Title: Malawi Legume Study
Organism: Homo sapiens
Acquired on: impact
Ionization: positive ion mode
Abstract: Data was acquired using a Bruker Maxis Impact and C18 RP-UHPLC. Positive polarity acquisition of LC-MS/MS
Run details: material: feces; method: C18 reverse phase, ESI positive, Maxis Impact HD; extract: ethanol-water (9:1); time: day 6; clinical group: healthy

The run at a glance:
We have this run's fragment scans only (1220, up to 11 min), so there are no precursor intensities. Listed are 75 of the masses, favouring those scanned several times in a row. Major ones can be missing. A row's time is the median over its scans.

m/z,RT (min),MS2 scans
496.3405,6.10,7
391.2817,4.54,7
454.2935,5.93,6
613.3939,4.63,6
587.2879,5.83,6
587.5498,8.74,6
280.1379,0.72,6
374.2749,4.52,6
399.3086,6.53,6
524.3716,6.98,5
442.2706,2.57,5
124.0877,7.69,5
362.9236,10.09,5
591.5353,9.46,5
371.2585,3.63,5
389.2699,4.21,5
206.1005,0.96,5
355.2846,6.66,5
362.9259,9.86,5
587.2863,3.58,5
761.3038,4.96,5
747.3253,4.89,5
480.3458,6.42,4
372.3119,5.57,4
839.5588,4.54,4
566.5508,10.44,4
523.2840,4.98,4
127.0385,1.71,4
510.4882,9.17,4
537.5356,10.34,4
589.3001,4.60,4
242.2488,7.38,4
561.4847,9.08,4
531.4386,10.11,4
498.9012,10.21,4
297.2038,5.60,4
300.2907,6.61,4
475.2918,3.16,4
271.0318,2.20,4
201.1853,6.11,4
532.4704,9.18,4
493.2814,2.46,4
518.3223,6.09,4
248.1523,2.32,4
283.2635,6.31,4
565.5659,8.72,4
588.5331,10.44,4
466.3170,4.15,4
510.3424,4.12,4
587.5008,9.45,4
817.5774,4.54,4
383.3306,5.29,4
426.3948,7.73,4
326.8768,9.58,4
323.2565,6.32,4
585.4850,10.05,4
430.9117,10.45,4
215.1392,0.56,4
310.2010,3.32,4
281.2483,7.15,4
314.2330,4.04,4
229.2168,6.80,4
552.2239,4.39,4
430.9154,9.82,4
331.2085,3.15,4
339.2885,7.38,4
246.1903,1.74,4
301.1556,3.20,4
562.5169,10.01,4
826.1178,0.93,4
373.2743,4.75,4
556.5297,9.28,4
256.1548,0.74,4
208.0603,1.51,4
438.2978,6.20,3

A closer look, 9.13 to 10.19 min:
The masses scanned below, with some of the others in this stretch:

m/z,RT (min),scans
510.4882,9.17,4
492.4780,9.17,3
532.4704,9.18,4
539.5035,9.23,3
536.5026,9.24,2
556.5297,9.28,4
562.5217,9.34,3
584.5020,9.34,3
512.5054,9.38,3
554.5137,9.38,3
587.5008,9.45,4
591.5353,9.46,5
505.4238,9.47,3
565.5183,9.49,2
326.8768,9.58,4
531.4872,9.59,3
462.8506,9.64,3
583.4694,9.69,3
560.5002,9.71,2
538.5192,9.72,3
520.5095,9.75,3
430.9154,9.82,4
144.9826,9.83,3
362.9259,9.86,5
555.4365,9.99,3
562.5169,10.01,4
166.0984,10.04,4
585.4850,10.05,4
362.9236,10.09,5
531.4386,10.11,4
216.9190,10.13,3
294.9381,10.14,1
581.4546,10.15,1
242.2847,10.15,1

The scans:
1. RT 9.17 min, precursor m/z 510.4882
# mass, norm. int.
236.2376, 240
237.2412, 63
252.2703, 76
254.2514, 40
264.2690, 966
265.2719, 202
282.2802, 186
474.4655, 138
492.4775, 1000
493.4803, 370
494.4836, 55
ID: The fragments point to ceramide: Cer 18:1;O2/14:0, C32H63NO3, [M+H]+.
Peak formulas, by exact mass: 236.2376 C16H30N+; 252.2703 C17H34N+; 264.2690 C18H34N+; 282.2802 C18H36NO+; 474.4655 C32H60NO+ (loss of 2 H2O); 492.4775 C32H62NO2+ (loss of H2O)

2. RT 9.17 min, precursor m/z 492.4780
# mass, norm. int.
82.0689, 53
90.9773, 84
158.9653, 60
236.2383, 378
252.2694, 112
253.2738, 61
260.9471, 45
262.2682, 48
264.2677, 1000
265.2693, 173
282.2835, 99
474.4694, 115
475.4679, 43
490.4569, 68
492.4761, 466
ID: Elutes with scan 1, and together they fit one molecule, C32H63NO3, as [M+H]+ there and [M+H-H2O]+ here. That would make the ion C32H62NO2+.
Peak formulas, by exact mass: 236.2383 C16H30N+; 252.2694 C17H34N+; 264.2677 C18H34N+; 474.4694 C32H60NO+ (loss of H2O); 492.4761 C32H62NO2+ precursor

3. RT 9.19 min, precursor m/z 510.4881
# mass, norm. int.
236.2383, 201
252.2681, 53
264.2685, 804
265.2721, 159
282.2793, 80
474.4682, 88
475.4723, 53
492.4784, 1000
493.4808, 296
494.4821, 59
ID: ceramide; Cer 18:1;O2/14:0; C32H63NO3; [M+H]+. Double-bond positions are not determined.
Peak formulas, by exact mass: 236.2383 C16H30N+; 252.2681 C17H34N+; 264.2685 C18H34N+; 282.2793 C18H36NO+; 474.4682 C32H60NO+ (loss of 2 H2O); 492.4784 C32H62NO2+ (loss of H2O)

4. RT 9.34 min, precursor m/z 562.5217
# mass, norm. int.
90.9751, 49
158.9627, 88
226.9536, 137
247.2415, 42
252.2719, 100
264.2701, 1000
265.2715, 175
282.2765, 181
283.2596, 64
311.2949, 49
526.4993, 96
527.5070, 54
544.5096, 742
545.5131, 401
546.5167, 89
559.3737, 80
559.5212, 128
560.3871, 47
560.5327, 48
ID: Cer 18:1;O2/18:2, C36H67NO3, [M+H]+; ceramide by its class-specific fragments. Double-bond positions are not determined.
Peak formulas, by exact mass: 247.2415 C18H31+; 264.2701 C18H34N+; 311.2949 C20H39O2+; 526.4993 C36H64NO+ (loss of 2 H2O); 544.5096 C36H66NO2+ (loss of H2O)

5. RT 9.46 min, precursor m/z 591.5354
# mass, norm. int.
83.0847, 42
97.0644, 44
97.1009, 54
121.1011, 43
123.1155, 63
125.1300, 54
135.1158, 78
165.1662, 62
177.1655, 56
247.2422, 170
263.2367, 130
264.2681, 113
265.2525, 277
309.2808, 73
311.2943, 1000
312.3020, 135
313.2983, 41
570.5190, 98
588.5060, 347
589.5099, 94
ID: Ion formula C38H71O4+; adduct and structure open. (p = 0.98). Likely class: Fatty Acyls.
Peak formulas, by exact mass: 83.0847 C6H11+; 97.0644 C6H9O+; 97.1009 C7H13+; 121.1011 C9H13+; 123.1155 C9H15+; 135.1158 C10H15+; 247.2422 C18H31+; 263.2367 C18H31O+; 265.2525 C18H33O+; 309.2808 C20H37O2+; 311.2943 C20H39O2+

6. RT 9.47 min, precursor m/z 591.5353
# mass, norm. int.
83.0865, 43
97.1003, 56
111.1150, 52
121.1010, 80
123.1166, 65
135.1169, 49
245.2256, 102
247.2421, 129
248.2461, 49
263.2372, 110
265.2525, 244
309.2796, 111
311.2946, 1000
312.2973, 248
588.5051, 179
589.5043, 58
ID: Ion formula C38H71O4+; adduct and structure open. (p = 0.98). Likely class: Fatty Acyls.
Peak formulas, by exact mass: 83.0865 C6H11+; 97.1003 C7H13+; 121.1010 C9H13+; 123.1166 C9H15+; 135.1169 C10H15+; 245.2256 C18H29+; 247.2421 C18H31+; 263.2372 C18H31O+; 265.2525 C18H33O+; 309.2796 C20H37O2+; 311.2946 C20H39O2+

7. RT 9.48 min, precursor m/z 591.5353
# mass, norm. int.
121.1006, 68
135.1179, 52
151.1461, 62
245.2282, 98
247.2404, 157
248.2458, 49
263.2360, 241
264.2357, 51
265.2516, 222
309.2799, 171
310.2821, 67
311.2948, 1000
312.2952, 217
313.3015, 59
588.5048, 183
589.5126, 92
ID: Ion formula C38H71O4+; adduct and structure open. (p = 0.94).
Peak formulas, by exact mass: 121.1006 C9H13+; 135.1179 C10H15+; 245.2282 C18H29+; 247.2404 C18H31+; 263.2360 C18H31O+; 265.2516 C18H33O+; 309.2799 C20H37O2+; 311.2948 C20H39O2+

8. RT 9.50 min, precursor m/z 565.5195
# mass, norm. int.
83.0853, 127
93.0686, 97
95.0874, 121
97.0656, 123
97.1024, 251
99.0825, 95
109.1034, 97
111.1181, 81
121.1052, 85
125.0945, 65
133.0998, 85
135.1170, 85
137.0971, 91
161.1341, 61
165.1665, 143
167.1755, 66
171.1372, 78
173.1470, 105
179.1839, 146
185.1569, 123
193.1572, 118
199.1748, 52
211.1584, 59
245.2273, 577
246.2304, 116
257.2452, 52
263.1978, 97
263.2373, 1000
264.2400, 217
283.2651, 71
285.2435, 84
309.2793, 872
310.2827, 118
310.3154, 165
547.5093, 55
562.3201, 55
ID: Ion formula C36H69O4+; adduct and structure open. (p = 0.99). Likely class: Fatty Acyls.
Peak formulas, by exact mass: 83.0853 C6H11+; 93.0686 C7H9+; 97.0656 C6H9O+; 97.1024 C7H13+; 111.1181 C8H15+; 133.0998 C10H13+; 135.1170 C10H15+; 137.0971 C9H13O+; 171.1372 C10H19O2+; 193.1572 C13H21O+; 245.2273 C18H29+; 263.2373 C18H31O+; 283.2651 C18H35O2+; 285.2435 C17H33O3+; 309.2793 C20H37O2+; 547.5093 C36H67O3+ (loss of H2O)

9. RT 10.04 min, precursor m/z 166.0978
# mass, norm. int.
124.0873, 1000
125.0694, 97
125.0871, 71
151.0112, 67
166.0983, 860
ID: Likely formula C8H11N3O ([M+H]+, ion C8H12N3O+). (p = 0.91). Likely class: Organonitrogen compounds. A better scan would help confirm this.
Peak formulas, by exact mass: 124.0873 C6H10N3+ (loss of C2H2O); 166.0983 C8H12N3O+ precursor
Ranked candidates for C8H11N3O [M+H]+: N-(2,5-dimethylpyrimidin-4-yl)acetamide, CC(=O)Nc1nc(C)ncc1C (in silico), p=0.07; N-(2,6-dimethylpyrimidin-4-yl)acetamide, CC(=O)Nc1cc(C)nc(C)n1 (in silico), p=0.06; N-(4,6-dimethylpyrimidin-2-yl)acetamide, CC(=O)Nc1nc(C)cc(C)n1, p=0.05; something else, p=0.82

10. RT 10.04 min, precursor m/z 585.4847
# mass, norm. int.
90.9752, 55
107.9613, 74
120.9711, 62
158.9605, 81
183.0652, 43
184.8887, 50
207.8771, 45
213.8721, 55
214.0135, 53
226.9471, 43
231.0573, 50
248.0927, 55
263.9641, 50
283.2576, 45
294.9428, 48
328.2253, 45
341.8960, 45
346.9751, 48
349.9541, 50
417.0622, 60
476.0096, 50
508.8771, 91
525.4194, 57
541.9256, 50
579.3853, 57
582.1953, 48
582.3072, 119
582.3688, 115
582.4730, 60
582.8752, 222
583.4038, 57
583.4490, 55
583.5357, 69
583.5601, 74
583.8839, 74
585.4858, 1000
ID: Ion formula C36H66NaO4+; adduct and structure open. A better scan would help confirm this.

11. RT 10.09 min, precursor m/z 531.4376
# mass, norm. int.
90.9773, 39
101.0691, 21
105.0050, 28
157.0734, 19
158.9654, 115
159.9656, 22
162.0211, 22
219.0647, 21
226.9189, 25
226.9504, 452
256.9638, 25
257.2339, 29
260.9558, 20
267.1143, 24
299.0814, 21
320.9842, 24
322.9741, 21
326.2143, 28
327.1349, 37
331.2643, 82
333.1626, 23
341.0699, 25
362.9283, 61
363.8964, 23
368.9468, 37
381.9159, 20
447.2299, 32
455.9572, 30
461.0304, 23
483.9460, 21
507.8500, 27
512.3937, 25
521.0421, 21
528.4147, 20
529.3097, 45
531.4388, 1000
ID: Best ion formula, uncertain: C32H60NaO4+. This ion alone may not settle the call.

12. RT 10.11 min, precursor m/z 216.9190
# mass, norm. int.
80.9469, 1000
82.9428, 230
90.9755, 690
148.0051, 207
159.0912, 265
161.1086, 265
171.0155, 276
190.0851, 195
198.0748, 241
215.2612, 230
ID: Likely inorganic or metal-containing ion. A better scan would help confirm this. (p = 0.78)

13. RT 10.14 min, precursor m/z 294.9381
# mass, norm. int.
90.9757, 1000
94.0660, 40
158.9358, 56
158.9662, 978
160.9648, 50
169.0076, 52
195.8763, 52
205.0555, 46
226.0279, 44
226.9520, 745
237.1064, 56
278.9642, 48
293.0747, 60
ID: Likely salt cluster ion. (p = 0.80)

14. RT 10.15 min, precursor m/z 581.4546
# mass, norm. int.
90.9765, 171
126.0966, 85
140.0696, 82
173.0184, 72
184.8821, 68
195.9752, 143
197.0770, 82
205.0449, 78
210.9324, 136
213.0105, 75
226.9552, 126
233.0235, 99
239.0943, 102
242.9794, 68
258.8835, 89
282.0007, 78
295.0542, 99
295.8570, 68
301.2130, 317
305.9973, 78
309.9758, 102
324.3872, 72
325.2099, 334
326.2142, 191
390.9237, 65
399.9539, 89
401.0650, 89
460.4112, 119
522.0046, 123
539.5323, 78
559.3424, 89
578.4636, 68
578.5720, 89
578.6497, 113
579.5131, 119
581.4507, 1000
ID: Best ion formula, uncertain: C36H62NaO4+. A better scan would help confirm this.

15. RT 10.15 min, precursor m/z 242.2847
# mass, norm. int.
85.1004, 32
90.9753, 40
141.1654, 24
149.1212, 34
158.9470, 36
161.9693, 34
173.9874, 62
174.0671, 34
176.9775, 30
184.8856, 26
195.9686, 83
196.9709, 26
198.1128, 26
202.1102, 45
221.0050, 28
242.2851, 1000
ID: Best ion formula, uncertain: C16H36N+.

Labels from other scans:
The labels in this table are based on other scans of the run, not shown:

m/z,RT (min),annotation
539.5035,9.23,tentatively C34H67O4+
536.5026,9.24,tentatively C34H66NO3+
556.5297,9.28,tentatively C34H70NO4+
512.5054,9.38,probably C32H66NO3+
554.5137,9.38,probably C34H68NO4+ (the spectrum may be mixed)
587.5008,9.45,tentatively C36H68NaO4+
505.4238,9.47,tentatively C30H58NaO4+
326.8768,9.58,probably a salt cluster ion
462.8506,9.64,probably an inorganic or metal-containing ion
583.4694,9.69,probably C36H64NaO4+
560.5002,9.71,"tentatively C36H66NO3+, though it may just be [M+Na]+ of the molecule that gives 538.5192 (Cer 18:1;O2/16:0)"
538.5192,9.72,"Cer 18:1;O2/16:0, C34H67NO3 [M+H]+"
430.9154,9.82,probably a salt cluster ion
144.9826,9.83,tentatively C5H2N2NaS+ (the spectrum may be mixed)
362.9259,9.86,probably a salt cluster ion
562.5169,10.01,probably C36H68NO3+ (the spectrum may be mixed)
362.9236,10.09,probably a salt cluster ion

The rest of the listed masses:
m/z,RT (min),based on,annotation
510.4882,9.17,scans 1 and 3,"Cer 18:1;O2/14:0, C32H63NO3 [M+H]+"
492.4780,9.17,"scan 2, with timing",probably [M+H-H2O]+ of the molecule that gives 510.4882 (Cer 18:1;O2/14:0)
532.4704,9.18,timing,probably [M+Na]+ of the molecule that gives 510.4882 (Cer 18:1;O2/14:0)
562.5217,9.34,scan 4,"Cer 18:1;O2/18:2, C36H67NO3 [M+H]+"
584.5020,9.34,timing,probably [M+Na]+ of the molecule that gives 562.5217 (Cer 18:1;O2/18:2)
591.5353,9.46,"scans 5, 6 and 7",C38H71O4+
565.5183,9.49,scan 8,C36H69O4+
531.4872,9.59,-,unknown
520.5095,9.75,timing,probably [M+H-H2O]+ of the molecule that gives 538.5192 (Cer 18:1;O2/16:0)
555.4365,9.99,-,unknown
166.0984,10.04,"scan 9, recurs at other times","probably C8H11N3O [M+H]+ (perhaps background, or a peak's tail)"
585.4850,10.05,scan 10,probably C36H66NaO4+
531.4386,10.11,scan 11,tentatively C32H60NaO4+
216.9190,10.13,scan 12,probably an inorganic or metal-containing ion
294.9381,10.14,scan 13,probably a salt cluster ion
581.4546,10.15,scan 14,tentatively C36H62NaO4+
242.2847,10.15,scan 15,tentatively C16H36N+

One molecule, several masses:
- At 9.17 min, 3 masses probably come from one molecule, Cer 18:1;O2/14:0 (C32H63NO3): 510.4882 [M+H]+, 532.4704 [M+Na]+ and 492.4780 [M+H-H2O]+.
- At 9.34 min, 2 masses probably come from one molecule, Cer 18:1;O2/18:2 (C36H67NO3): 562.5217 [M+H]+ and 584.5020 [M+Na]+.
- At 9.72 min, 2 masses probably come from one molecule, Cer 18:1;O2/16:0 (C34H67NO3): 538.5192 [M+H]+ and 520.5095 [M+H-H2O]+.